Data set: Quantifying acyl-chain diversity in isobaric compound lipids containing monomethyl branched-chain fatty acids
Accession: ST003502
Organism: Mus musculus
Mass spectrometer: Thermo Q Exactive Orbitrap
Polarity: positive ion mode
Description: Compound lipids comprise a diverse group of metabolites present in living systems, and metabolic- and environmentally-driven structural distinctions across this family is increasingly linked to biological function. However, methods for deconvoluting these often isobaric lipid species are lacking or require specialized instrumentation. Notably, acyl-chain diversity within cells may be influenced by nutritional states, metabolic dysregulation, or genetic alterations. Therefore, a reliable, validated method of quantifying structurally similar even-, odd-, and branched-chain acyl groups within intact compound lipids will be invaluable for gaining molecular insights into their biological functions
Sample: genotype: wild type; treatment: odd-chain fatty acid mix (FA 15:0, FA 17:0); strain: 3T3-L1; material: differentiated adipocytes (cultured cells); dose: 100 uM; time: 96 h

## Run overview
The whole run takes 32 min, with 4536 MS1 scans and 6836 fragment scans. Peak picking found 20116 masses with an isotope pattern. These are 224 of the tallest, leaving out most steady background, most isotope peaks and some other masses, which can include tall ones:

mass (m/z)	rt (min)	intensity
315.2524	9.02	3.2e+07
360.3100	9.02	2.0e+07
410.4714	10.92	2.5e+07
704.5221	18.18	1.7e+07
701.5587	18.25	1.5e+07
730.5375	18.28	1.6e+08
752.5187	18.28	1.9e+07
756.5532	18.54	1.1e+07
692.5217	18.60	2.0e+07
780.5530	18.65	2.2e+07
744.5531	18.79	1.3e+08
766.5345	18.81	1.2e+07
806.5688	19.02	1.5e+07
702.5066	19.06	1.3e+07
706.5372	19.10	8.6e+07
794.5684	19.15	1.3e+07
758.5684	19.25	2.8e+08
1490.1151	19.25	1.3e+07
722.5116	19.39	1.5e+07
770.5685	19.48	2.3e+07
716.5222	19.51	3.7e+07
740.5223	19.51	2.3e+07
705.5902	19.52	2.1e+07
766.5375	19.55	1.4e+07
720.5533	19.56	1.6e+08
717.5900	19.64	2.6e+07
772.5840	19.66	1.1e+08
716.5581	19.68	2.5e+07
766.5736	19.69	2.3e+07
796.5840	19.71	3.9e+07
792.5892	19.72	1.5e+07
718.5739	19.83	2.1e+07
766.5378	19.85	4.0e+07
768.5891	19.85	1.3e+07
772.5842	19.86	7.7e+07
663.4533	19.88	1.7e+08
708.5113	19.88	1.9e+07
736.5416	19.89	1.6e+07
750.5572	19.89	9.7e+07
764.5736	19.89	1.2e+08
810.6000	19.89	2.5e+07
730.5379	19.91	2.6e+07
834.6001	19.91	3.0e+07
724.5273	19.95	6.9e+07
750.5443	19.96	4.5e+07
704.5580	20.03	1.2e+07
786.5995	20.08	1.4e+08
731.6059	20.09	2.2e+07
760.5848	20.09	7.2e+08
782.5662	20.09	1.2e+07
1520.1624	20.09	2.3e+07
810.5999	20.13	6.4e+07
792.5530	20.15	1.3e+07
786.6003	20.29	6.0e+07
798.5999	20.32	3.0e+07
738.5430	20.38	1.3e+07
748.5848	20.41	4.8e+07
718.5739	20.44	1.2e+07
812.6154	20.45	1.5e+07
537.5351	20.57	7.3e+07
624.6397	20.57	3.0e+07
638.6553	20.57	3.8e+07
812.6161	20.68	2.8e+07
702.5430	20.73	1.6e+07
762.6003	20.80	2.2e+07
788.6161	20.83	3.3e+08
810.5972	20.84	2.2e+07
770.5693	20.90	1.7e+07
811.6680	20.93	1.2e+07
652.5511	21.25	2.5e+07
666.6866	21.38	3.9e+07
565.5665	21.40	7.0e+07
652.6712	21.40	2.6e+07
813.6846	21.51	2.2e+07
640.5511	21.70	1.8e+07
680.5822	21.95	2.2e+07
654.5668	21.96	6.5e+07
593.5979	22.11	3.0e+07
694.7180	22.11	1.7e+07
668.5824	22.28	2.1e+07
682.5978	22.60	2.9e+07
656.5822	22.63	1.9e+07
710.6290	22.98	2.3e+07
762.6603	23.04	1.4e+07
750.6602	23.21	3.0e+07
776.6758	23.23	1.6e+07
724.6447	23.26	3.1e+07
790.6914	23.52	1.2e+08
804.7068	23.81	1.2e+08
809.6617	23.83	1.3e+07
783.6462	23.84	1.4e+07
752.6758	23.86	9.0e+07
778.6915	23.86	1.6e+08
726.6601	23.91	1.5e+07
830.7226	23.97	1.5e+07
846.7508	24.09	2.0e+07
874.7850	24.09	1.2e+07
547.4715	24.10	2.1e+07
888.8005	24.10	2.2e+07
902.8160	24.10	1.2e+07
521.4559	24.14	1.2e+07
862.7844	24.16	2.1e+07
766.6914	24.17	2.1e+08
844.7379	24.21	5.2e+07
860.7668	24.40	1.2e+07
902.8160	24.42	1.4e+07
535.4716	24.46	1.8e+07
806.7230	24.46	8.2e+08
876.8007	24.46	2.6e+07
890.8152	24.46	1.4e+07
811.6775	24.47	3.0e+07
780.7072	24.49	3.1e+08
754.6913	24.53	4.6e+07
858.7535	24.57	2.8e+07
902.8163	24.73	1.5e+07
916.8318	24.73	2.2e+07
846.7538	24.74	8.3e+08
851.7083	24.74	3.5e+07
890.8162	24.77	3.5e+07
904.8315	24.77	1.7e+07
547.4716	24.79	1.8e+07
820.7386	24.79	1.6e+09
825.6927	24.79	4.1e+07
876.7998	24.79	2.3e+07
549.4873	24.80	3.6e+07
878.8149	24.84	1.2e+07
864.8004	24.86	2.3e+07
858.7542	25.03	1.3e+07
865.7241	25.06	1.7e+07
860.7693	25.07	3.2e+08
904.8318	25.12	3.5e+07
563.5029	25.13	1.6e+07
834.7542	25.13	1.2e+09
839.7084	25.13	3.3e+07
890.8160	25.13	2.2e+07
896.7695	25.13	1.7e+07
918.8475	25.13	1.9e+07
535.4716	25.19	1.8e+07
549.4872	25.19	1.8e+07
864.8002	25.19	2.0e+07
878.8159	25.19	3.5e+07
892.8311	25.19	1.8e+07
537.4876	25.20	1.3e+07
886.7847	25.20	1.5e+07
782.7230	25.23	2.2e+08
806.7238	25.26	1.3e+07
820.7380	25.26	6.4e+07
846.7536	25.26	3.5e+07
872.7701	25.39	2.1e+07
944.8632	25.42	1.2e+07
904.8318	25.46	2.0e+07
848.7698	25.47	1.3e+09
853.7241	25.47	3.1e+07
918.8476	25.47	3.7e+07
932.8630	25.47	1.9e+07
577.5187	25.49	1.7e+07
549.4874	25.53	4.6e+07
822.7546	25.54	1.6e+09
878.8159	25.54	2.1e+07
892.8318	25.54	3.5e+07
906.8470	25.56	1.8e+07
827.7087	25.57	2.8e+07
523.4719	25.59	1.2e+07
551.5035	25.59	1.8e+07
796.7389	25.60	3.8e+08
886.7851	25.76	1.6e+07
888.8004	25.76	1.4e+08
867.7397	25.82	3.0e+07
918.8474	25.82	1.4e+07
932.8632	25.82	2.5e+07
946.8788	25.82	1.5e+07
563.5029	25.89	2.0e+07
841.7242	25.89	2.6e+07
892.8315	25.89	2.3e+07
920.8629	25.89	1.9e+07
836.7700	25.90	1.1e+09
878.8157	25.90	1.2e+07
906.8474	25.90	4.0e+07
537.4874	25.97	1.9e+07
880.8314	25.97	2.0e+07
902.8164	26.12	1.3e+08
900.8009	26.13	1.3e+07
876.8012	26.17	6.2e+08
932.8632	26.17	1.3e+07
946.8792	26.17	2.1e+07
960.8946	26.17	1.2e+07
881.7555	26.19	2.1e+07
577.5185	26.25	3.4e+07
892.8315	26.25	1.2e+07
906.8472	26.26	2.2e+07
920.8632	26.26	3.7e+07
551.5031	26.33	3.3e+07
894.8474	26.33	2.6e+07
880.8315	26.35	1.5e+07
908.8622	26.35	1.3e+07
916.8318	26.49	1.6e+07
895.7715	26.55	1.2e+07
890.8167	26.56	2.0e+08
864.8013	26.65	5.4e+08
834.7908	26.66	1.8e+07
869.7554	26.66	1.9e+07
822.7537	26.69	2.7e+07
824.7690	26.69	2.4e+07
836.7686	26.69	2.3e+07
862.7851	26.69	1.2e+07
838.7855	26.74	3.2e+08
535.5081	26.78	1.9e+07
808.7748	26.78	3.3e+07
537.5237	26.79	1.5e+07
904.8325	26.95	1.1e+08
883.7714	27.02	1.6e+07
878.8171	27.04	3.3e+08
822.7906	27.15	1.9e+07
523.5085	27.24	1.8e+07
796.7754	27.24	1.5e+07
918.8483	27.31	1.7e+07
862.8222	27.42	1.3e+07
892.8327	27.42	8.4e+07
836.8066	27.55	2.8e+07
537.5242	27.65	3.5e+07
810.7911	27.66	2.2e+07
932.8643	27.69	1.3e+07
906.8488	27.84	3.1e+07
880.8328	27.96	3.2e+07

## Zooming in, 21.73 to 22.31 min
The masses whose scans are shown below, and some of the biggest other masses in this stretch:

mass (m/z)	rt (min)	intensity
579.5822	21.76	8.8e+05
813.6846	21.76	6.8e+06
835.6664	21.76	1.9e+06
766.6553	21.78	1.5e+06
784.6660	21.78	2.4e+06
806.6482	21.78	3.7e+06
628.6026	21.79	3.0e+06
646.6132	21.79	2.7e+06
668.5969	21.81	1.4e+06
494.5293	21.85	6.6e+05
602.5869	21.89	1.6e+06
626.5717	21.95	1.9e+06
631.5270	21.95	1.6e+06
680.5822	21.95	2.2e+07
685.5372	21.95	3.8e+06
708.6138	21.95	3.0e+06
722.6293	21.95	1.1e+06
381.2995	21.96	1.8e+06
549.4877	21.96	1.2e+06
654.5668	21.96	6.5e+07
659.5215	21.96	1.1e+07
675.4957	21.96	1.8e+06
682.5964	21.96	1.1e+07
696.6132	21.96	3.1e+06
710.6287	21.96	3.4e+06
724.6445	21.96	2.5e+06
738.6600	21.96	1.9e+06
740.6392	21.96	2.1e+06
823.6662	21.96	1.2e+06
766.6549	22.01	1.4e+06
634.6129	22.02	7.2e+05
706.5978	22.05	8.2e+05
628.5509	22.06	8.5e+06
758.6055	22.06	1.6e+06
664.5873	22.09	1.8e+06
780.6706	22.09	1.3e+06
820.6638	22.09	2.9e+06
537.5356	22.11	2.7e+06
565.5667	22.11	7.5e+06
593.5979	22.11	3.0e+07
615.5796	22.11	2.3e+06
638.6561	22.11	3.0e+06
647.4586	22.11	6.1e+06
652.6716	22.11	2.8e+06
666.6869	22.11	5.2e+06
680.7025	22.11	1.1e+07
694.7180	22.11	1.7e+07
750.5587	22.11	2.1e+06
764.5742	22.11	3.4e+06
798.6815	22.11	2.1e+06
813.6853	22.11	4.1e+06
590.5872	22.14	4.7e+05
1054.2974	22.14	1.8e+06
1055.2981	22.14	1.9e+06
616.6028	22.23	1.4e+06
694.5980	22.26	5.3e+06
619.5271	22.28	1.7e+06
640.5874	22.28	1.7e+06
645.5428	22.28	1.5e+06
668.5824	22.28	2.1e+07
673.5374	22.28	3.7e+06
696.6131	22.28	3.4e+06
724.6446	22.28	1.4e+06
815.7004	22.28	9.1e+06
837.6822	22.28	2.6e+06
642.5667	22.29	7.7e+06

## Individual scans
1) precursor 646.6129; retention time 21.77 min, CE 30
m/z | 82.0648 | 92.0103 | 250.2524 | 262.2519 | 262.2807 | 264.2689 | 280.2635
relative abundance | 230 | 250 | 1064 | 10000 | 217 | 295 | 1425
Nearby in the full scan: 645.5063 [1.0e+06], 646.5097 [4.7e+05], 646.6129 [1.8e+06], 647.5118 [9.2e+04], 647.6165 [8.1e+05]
Likely formula C42H79NO3 ([M+H]+, ion C42H80NO3+).
Fragment ions: m/z 250.2524 C17H32N+; m/z 262.2519 C18H32N+; m/z 280.2635 C18H34NO+

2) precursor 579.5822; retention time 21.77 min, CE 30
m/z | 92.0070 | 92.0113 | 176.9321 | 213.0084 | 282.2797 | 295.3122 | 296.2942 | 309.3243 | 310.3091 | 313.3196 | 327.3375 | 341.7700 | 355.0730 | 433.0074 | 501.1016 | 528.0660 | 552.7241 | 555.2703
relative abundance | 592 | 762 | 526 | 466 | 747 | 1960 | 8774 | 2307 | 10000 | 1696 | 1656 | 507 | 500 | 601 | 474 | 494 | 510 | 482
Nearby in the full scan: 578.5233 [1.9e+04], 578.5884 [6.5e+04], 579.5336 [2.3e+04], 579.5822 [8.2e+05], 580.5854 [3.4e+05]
Likely N-[2-(heptadecanoylamino)ethyl]octadecanamide, CCCCCCCCCCCCCCCCCC(=O)NCCNC(=O)CCCCCCCCCCCCCCCC or a close isomer (C37H74N2O2, [M+H]+).
Fragment ions: m/z 296.2942 C19H38NO+; m/z 310.3091 C20H40NO+; m/z 313.3196 C19H41N2O+

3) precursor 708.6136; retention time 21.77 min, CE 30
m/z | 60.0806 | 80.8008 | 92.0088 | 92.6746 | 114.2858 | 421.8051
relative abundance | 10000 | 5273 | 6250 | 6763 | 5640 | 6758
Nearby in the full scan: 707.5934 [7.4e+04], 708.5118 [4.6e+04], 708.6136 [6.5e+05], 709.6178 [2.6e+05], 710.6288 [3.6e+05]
Tentative composition C43H82NO6+. Much of the strong signal is not assigned to this ion.

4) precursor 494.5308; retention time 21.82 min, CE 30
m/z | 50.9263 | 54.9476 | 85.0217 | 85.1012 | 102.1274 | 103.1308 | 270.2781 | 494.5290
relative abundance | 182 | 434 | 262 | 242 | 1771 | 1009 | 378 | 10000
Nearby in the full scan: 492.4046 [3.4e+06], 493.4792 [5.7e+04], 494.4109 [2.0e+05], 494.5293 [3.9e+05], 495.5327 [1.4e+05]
By mass alone: 102.1274 C6H16N+, 85.1012 C6H13+.

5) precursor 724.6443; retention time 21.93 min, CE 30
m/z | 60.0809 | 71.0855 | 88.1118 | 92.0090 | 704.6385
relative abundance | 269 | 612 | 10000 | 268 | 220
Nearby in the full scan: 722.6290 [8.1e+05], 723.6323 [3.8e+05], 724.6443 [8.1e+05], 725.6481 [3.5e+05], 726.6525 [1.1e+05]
Precursor ion composition C44H86NO6+; no structure assigned.
Fragment ions: m/z 71.0855 C5H11+

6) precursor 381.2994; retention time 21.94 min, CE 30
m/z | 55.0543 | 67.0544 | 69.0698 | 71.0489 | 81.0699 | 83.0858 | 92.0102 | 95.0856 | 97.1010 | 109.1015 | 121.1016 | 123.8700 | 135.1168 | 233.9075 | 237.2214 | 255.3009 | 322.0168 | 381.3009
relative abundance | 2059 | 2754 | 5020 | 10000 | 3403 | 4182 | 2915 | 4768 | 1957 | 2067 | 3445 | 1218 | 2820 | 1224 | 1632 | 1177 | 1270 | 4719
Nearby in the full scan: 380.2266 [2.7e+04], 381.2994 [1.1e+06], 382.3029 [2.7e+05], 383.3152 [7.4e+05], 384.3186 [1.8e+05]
Ion formula C23H41O4+; adduct and structure open. Possibly formed in the source.
Fragment ions: m/z 55.0543 C4H7+; m/z 67.0544 C5H7+; m/z 69.0698 C5H9+; m/z 71.0489 C4H7O+; m/z 81.0699 C6H9+; m/z 83.0858 C6H11+; m/z 95.0856 C7H11+; m/z 97.1010 C7H13+; m/z 109.1015 C8H13+; m/z 121.1016 C9H13+; m/z 135.1168 C10H15+; m/z 237.2214 C16H29O+; m/z 381.3009 C23H41O4+ (precursor)

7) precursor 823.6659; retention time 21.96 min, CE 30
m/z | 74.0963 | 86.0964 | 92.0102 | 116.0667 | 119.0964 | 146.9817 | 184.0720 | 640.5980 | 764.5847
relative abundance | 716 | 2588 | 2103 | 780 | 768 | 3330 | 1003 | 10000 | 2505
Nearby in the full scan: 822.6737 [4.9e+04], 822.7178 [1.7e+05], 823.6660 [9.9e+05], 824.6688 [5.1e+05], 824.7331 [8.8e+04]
Probably SM 41:1;O2, C46H93N2O6P, as [M+Na]+. This scan alone may not settle the call.
Fragment ions: m/z 74.0963 C4H12N+; m/z 86.0964 C5H12N+; m/z 92.0102 C3H3NNaO+; m/z 146.9817 C2H5NaO4P+; m/z 640.5980 C41H79NNaO2+

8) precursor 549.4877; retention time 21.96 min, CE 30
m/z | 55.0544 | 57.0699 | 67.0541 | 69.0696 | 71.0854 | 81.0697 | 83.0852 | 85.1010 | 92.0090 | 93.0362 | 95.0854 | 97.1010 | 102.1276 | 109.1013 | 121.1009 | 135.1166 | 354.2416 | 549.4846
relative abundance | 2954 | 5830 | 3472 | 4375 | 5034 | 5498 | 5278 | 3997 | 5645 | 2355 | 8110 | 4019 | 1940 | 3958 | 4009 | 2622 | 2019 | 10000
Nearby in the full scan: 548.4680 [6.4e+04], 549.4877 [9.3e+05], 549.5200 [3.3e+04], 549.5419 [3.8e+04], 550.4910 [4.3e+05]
Likely formula C35H66O5 ([M+H-H2O]+, ion C35H65O4+). Class: Glycerolipids. This scan alone may not settle the call.
Fragment ions: m/z 55.0544 C4H7+; m/z 57.0699 C4H9+; m/z 67.0541 C5H7+; m/z 69.0696 C5H9+; m/z 71.0854 C5H11+; m/z 81.0697 C6H9+; m/z 83.0852 C6H11+; m/z 85.1010 C6H13+; m/z 95.0854 C7H11+; m/z 97.1010 C7H13+; m/z 109.1013 C8H13+; m/z 121.1009 C9H13+; m/z 135.1166 C10H15+; m/z 549.4846 C35H65O4+ (precursor)

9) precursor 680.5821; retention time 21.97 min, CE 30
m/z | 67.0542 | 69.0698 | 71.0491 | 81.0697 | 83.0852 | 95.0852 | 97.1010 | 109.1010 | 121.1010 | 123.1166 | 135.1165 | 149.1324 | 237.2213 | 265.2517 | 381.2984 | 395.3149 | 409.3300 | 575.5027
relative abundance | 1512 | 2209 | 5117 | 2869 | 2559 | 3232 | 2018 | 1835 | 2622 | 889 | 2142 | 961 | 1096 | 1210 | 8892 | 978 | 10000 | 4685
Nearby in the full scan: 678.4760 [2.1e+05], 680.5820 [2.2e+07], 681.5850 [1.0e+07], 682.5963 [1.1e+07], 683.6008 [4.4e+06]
Tentative composition C41H78NO6+.
Fragment ions: m/z 67.0542 C5H7+; m/z 69.0698 C5H9+; m/z 71.0491 C4H7O+; m/z 81.0697 C6H9+; m/z 83.0852 C6H11+; m/z 95.0852 C7H11+; m/z 97.1010 C7H13+; m/z 109.1010 C8H13+; m/z 121.1010 C9H13+; m/z 123.1166 C9H15+; m/z 135.1165 C10H15+; m/z 149.1324 C11H17+; m/z 237.2213 C16H29O+; m/z 265.2517 C18H33O+; m/z 381.2984 C23H41O4+; m/z 395.3149 C24H43O4+; m/z 409.3300 C25H45O4+; m/z 575.5027 C37H67O4+

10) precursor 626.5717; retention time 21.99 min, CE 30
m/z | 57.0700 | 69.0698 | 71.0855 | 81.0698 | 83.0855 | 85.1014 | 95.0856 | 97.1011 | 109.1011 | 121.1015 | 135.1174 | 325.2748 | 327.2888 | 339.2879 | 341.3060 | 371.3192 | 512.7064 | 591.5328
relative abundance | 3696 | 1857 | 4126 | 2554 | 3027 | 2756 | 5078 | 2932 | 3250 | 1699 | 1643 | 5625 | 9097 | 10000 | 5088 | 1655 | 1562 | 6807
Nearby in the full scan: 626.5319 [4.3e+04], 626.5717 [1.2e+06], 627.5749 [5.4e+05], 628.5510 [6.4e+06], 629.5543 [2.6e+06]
Ion formula C38H76NO5+; adduct and structure open.
Fragment ions: m/z 57.0700 C4H9+; m/z 69.0698 C5H9+; m/z 71.0855 C5H11+; m/z 81.0698 C6H9+; m/z 83.0855 C6H11+; m/z 85.1014 C6H13+; m/z 95.0856 C7H11+; m/z 97.1011 C7H13+; m/z 109.1011 C8H13+; m/z 121.1015 C9H13+; m/z 135.1174 C10H15+; m/z 325.2748 C23H35N+•; m/z 327.2888 C20H39O3+; m/z 339.2879 C21H39O3+; m/z 341.3060 C24H39N+•; m/z 591.5328 C38H71O4+ loss of H2O + NH3

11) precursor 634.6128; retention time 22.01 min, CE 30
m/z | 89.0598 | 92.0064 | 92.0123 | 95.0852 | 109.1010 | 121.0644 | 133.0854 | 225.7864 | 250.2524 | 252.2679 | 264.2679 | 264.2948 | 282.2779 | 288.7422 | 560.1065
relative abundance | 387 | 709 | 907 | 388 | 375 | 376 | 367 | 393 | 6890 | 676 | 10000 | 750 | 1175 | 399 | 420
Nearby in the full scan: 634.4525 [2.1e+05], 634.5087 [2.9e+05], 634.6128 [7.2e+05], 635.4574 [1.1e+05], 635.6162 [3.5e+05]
Level 3: Cer 41:2;O2 | C41H79NO3 | [M+H]+. Sum composition; the individual chains are not resolved.
Fragment ions: m/z 250.2524 C17H32N+; m/z 252.2679 C17H34N+; m/z 264.2679 C18H34N+; m/z 282.2779 C18H36NO+

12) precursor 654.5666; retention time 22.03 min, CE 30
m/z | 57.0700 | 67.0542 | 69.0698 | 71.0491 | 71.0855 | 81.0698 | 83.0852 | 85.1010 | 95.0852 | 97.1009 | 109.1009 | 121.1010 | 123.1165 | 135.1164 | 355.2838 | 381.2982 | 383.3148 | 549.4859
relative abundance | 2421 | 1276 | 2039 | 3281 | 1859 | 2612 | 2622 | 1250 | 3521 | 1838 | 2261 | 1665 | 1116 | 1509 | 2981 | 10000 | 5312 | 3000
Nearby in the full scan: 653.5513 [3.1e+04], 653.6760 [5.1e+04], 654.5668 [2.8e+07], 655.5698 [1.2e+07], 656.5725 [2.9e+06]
Likely formula C39H72O6 ([M+NH4]+, ion C39H76NO6+).
Fragment ions: m/z 57.0700 C4H9+; m/z 67.0542 C5H7+; m/z 69.0698 C5H9+; m/z 71.0491 C4H7O+; m/z 71.0855 C5H11+; m/z 81.0698 C6H9+; m/z 83.0852 C6H11+; m/z 85.1010 C6H13+; m/z 95.0852 C7H11+; m/z 97.1009 C7H13+; m/z 109.1009 C8H13+; m/z 121.1010 C9H13+; m/z 123.1165 C9H15+; m/z 135.1164 C10H15+; m/z 355.2838 C21H39O4+; m/z 381.2982 C23H41O4+; m/z 383.3148 C23H43O4+; m/z 549.4859 C35H65O4+

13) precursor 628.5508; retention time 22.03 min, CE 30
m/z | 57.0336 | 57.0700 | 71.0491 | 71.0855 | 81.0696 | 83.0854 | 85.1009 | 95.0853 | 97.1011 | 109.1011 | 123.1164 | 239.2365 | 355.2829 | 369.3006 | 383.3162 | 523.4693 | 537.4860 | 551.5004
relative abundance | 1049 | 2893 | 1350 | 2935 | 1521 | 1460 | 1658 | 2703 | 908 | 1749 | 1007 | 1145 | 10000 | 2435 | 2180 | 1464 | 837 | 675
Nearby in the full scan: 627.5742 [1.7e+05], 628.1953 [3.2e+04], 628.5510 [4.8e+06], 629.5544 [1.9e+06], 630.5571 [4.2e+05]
Likely formula C37H70O6 ([M+NH4]+, ion C37H74NO6+). Class: Glycerolipids.
Fragment ions: m/z 57.0336 C3H5O+; m/z 57.0700 C4H9+; m/z 71.0491 C4H7O+; m/z 71.0855 C5H11+; m/z 81.0696 C6H9+; m/z 83.0854 C6H11+; m/z 85.1009 C6H13+; m/z 95.0853 C7H11+; m/z 97.1011 C7H13+; m/z 109.1011 C8H13+; m/z 123.1164 C9H15+; m/z 239.2365 C16H31O+; m/z 355.2829 C21H39O4+; m/z 523.4693 C33H63O4+; m/z 537.4860 C34H65O4+ loss of C3H9NO2; m/z 551.5004 C35H67O4+ loss of C2H7NO2

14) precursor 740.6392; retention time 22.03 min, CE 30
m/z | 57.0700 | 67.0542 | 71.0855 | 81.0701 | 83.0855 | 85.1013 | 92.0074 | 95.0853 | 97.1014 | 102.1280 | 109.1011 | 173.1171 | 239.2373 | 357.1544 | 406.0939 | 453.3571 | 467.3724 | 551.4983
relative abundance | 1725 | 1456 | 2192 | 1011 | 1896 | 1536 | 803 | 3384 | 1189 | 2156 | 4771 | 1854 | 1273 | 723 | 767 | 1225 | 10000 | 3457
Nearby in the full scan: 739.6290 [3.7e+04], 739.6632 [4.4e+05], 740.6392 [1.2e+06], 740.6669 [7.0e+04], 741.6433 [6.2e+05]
Ion formula C44H86NO7+; adduct and structure open.
Fragment ions: m/z 57.0700 C4H9+; m/z 67.0542 C5H7+; m/z 71.0855 C5H11+; m/z 81.0701 C6H9+; m/z 83.0855 C6H11+; m/z 85.1013 C6H13+; m/z 95.0853 C7H11+; m/z 97.1014 C7H13+; m/z 109.1011 C8H13+; m/z 173.1171 C9H17O3+; m/z 239.2373 C16H31O+; m/z 453.3571 C27H49O5+; m/z 467.3724 C28H51O5+

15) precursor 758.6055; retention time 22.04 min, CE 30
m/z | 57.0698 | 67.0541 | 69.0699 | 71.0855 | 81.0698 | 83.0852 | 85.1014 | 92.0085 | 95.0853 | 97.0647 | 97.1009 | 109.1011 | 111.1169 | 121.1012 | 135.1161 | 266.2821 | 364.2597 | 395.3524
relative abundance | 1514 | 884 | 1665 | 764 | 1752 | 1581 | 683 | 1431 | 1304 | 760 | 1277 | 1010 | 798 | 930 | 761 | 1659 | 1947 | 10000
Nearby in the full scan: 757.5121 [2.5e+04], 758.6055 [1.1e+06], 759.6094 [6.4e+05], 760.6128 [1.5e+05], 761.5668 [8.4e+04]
Likely formula C43H84NO7P ([M+H]+, ion C43H85NO7P+).
Fragment ions: m/z 57.0698 C4H9+; m/z 67.0541 C5H7+; m/z 69.0699 C5H9+; m/z 71.0855 C5H11+; m/z 81.0698 C6H9+; m/z 83.0852 C6H11+; m/z 85.1014 C6H13+; m/z 95.0853 C7H11+; m/z 97.0647 C6H9O+; m/z 97.1009 C7H13+; m/z 109.1011 C8H13+; m/z 111.1169 C8H15+; m/z 121.1012 C9H13+; m/z 135.1161 C10H15+; m/z 364.2597 C18H39NO4P+; m/z 395.3524 C25H47O3+

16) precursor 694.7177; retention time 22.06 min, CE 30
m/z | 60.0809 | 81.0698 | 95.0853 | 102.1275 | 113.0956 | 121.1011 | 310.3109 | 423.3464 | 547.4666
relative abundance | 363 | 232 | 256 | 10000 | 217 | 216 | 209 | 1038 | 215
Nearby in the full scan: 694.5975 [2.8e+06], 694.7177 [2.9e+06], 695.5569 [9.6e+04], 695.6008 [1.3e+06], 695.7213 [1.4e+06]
Formula candidates: C44H92N3O2+ 0.18. By mass alone: 102.1275 C6H16N+.

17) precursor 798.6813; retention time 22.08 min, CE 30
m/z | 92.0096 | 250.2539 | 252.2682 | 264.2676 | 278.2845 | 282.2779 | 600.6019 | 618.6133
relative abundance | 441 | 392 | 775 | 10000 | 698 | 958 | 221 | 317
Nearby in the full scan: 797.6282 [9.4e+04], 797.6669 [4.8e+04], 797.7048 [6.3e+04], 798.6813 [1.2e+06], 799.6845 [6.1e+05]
Fragments are those of a hexosylceramide. Mass fits HexCer 18:1;O2/23:0, C47H91NO8, as [M+H]+.
Fragment ions: m/z 252.2682 C17H34N+; m/z 264.2676 C18H34N+; m/z 278.2845 C19H36N+; m/z 282.2779 C18H36NO+

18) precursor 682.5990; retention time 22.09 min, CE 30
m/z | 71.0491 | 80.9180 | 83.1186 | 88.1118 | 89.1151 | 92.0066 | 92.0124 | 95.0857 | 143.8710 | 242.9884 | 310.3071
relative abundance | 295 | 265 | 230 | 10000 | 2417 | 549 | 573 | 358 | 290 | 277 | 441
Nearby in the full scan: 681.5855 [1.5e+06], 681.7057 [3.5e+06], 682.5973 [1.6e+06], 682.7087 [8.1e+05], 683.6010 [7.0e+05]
Tentative composition C41H80NO6+. This scan alone may not settle the call.

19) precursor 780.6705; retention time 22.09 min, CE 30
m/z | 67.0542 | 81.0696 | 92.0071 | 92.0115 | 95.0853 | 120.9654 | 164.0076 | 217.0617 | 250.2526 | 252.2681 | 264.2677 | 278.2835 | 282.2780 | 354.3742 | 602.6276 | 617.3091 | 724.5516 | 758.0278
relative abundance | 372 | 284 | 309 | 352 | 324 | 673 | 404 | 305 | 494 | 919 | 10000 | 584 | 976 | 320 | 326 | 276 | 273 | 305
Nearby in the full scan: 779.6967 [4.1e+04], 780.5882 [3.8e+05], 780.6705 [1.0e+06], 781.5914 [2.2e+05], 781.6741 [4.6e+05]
Likely formula C47H91NO8 ([M+H-H2O]+, ion C47H90NO7+).
Fragment ions: m/z 250.2526 C17H32N+; m/z 252.2681 C17H34N+; m/z 264.2677 C18H34N+; m/z 278.2835 C19H36N+; m/z 282.2780 C18H36NO+

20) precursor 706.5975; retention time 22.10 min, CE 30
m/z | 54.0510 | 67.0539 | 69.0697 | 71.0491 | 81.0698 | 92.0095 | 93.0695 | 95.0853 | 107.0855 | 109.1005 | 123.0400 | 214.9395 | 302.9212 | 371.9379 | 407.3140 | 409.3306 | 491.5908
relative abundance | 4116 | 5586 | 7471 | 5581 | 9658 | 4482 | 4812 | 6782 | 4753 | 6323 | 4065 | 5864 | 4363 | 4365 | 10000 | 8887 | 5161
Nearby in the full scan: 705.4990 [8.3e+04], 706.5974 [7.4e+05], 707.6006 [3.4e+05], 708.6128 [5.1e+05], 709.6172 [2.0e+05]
Tentative composition C43H80NO6+.
Fragment ions: m/z 67.0539 C5H7+; m/z 69.0697 C5H9+; m/z 71.0491 C4H7O+; m/z 81.0698 C6H9+; m/z 93.0695 C7H9+; m/z 95.0853 C7H11+; m/z 107.0855 C8H11+; m/z 109.1005 C8H13+; m/z 407.3140 C25H43O4+; m/z 409.3306 C25H45O4+

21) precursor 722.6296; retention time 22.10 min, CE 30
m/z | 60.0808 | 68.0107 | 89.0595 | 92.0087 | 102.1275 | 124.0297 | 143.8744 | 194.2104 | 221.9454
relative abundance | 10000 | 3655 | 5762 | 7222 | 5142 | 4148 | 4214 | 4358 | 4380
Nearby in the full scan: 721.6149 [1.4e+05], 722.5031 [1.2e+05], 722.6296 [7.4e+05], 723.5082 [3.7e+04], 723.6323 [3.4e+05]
Tentative composition C44H84NO6+. Another ion of the same compound would help confirm this.
Fragment ions: m/z 60.0808 C3H10N+; m/z 102.1275 C6H16N+

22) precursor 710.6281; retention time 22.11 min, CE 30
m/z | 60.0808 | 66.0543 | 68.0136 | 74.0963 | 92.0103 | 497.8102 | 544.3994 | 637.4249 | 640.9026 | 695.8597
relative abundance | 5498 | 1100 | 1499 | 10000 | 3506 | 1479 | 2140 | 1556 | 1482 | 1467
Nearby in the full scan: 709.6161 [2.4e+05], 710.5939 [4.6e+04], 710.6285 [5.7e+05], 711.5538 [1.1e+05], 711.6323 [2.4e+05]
Tentative composition C43H84NO6+. This scan alone may not settle the call.

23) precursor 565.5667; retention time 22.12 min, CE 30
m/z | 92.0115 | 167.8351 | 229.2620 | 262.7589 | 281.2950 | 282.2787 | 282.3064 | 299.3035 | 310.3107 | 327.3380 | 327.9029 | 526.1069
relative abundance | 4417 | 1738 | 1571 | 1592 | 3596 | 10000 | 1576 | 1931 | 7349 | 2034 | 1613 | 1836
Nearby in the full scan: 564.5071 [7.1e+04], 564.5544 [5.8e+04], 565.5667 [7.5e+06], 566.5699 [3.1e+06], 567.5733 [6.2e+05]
Tentatively N-[2-(hexadecanoylamino)ethyl]octadecanamide, CCCCCCCCCCCCCCCCCC(=O)NCCNC(=O)CCCCCCCCCCCCCCC or a related isomer (C36H72N2O2, [M+H]+). This scan alone may not settle the call.
Fragment ions: m/z 281.2950 C18H37N2+; m/z 282.2787 C18H36NO+; m/z 310.3107 C20H40NO+

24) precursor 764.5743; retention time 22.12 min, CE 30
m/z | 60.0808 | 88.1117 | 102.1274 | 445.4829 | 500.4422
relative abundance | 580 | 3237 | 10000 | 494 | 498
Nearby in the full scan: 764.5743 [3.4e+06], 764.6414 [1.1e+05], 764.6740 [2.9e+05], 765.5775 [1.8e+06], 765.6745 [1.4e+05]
By mass alone: 102.1274 C6H16N+, 88.1117 C5H14N+, 60.0808 C3H10N+.

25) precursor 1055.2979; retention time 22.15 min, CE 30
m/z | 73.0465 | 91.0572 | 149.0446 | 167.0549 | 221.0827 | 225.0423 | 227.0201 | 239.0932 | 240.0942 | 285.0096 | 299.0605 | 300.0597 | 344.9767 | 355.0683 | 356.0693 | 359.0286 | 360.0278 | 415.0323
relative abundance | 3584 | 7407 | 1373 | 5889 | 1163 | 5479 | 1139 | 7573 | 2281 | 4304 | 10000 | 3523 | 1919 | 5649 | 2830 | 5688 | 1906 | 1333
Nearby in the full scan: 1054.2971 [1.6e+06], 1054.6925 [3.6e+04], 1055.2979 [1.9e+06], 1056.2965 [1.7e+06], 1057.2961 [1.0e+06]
Likely siloxane background ion.

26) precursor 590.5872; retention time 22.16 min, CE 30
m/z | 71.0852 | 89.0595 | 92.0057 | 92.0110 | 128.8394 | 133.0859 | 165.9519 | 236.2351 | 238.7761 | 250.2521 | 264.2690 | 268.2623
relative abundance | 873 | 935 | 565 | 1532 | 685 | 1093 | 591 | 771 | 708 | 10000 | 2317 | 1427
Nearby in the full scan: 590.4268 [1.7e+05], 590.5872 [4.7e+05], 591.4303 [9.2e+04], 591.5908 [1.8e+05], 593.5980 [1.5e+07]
Likely formula C39H77NO3 ([M+H-H2O]+, ion C39H76NO2+).
Fragment ions: m/z 71.0852 C5H11+; m/z 250.2521 C17H32N+; m/z 268.2623 C17H34NO+

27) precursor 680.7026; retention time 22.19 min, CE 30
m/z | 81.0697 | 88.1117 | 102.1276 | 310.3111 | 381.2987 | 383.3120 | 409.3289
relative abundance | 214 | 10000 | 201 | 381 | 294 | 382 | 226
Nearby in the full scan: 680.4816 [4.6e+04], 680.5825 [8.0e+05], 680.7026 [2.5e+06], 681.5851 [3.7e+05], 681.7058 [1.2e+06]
Formula candidates: C43H90N3O2+ 0.24. By mass alone: 88.1117 C5H14N+.

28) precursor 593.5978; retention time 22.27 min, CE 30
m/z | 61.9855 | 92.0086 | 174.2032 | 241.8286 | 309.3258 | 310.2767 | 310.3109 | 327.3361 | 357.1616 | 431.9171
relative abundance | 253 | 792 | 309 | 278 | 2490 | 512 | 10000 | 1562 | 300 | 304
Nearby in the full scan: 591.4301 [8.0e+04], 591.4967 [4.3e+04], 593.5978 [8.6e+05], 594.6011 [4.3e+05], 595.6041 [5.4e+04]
Likely CCCCCCCCCCCCCCCCCC(=O)NCCNC(=O)CCCCCCCCCCCCCCCCC or a close isomer (C38H76N2O2, [M+H]+).
Fragment ions: m/z 309.3258 C20H41N2+; m/z 310.3109 C20H40NO+; m/z 327.3361 C20H43N2O+

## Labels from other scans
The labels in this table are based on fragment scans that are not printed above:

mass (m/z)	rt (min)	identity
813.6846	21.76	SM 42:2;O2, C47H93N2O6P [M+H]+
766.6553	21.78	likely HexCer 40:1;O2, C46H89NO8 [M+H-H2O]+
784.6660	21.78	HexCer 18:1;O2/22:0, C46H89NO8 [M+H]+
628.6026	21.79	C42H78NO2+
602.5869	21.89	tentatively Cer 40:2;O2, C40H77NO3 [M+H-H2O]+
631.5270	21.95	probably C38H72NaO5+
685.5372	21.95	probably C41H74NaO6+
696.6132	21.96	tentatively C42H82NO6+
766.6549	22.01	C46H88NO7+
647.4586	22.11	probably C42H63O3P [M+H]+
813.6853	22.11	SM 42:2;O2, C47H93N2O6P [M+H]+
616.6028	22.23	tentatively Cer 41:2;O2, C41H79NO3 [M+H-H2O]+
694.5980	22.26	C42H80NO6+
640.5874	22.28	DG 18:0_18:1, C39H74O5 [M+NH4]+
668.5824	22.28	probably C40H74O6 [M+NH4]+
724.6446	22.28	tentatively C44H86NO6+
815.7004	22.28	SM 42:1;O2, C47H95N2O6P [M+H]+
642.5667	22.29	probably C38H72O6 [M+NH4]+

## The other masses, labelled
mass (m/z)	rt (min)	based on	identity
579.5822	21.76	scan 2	likely N-[2-(heptadecanoylamino)ethyl]octadecanamide or an isomer, C37H74N2O2 [M+H]+, usually a lab contaminant
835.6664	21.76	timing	probably [M+Na]+ of the molecule that gives 813.6846 (SM 42:2;O2)
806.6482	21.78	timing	probably [M+Na]+ of the molecule that gives 784.6660 (HexCer 18:1;O2/22:0)
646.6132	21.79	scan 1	probably C42H79NO3 [M+H]+
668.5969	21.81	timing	probably [M+Na]+ of the molecule that gives 646.6132 (C42H79NO3)
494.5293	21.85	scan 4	not assigned
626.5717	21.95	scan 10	C38H76NO5+
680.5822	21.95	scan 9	tentatively C41H78NO6+
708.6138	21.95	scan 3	tentatively C43H82NO6+ (the spectrum may be mixed)
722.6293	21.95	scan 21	tentatively C44H84NO6+
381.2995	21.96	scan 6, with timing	C23H41O4+, probably an in-source fragment of the molecule that gives 654.5668 (C39H72O6)
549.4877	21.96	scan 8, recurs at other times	probably C35H66O5 [M+H-H2O]+ (perhaps background, or a peak's tail)
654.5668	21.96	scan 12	probably C39H72O6 [M+NH4]+
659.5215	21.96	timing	probably [M+Na]+ of the molecule that gives 654.5668 (C39H72O6)
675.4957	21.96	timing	probably [M+K]+ of the molecule that gives 654.5668 (C39H72O6)
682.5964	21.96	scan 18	tentatively C41H80NO6+
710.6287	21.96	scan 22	tentatively C43H84NO6+
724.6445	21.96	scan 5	C44H86NO6+
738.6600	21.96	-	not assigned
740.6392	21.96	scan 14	C44H86NO7+
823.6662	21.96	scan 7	likely SM 41:1;O2, C46H93N2O6P [M+Na]+
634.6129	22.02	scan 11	Cer 41:2;O2, C41H79NO3 [M+H]+
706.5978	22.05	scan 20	tentatively C43H80NO6+
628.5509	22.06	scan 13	probably C37H70O6 [M+NH4]+
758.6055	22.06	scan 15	probably C43H84NO7P [M+H]+
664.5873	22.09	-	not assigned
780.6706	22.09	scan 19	probably C47H91NO8 [M+H-H2O]+
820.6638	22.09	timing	probably [M+Na]+ of the molecule that gives 798.6815 (HexCer 18:1;O2/23:0)
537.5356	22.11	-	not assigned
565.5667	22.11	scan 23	tentatively N-[2-(hexadecanoylamino)ethyl]octadecanamide or an isomer, C36H72N2O2 [M+H]+, usually a lab contaminant
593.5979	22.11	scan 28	likely CCCCCCCCCCCCCCCCCC(=O)NCCNC(=O)CCCCCCCCCCCCCCCCC or an isomer, C38H76N2O2 [M+H]+, usually a lab contaminant
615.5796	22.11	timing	probably [M+Na]+ of the molecule that gives 593.5979 (C38H76N2O2), usually a lab contaminant
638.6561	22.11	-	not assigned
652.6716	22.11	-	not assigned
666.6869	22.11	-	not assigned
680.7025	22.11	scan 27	not assigned
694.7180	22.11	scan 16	not assigned
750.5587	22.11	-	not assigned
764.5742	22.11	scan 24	not assigned
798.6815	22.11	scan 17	HexCer 18:1;O2/23:0, C47H91NO8 [M+H]+
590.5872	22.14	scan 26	probably C39H77NO3 [M+H-H2O]+
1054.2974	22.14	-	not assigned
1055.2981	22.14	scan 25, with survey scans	probably an isotope peak of 1054.2974
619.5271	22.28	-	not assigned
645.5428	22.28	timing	probably [M+Na]+ of the molecule that gives 640.5874 (DG 18:0_18:1)
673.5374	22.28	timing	probably [M+Na]+ of the molecule that gives 668.5824 (C40H74O6)
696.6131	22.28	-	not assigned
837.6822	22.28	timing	probably [M+Na]+ of the molecule that gives 815.7004 (SM 42:1;O2)

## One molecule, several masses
- At 21.76 min, 2 masses probably come from one molecule, SM 42:2;O2 (C47H93N2O6P): 813.6846 [M+H]+ and 835.6664 [M+Na]+.
- At 21.78 min, 2 masses probably come from one molecule, HexCer 18:1;O2/22:0 (C46H89NO8): 784.6660 [M+H]+ and 806.6482 [M+Na]+.
- At 21.79 min, 2 masses probably come from one molecule, C42H79NO3: 646.6132 [M+H]+ and 668.5969 [M+Na]+.
- At 21.96 min, 4 masses probably come from one molecule, C39H72O6: 654.5668 [M+NH4]+, 659.5215 [M+Na]+, 675.4957 [M+K]+ and 381.2995 fragment.
- At 22.11 min, 2 masses probably come from one molecule, likely CCCCCCCCCCCCCCCCCC(=O)NCCNC(=O)CCCCCCCCCCCCCCCCC or an isomer (C38H76N2O2), usually a lab contaminant: 593.5979 [M+H]+ and 615.5796 [M+Na]+.
- At 22.11 min, 2 masses probably come from one molecule, HexCer 18:1;O2/23:0 (C47H91NO8): 798.6815 [M+H]+ and 820.6638 [M+Na]+.
- At 22.28 min, 2 masses probably come from one molecule, SM 42:1;O2 (C47H95N2O6P): 815.7004 [M+H]+ and 837.6822 [M+Na]+.
- At 22.28 min, 2 masses probably come from one molecule, DG 18:0_18:1 (C39H74O5): 640.5874 [M+NH4]+ and 645.5428 [M+Na]+.
- At 22.28 min, 2 masses probably come from one molecule, C40H74O6: 668.5824 [M+NH4]+ and 673.5374 [M+Na]+.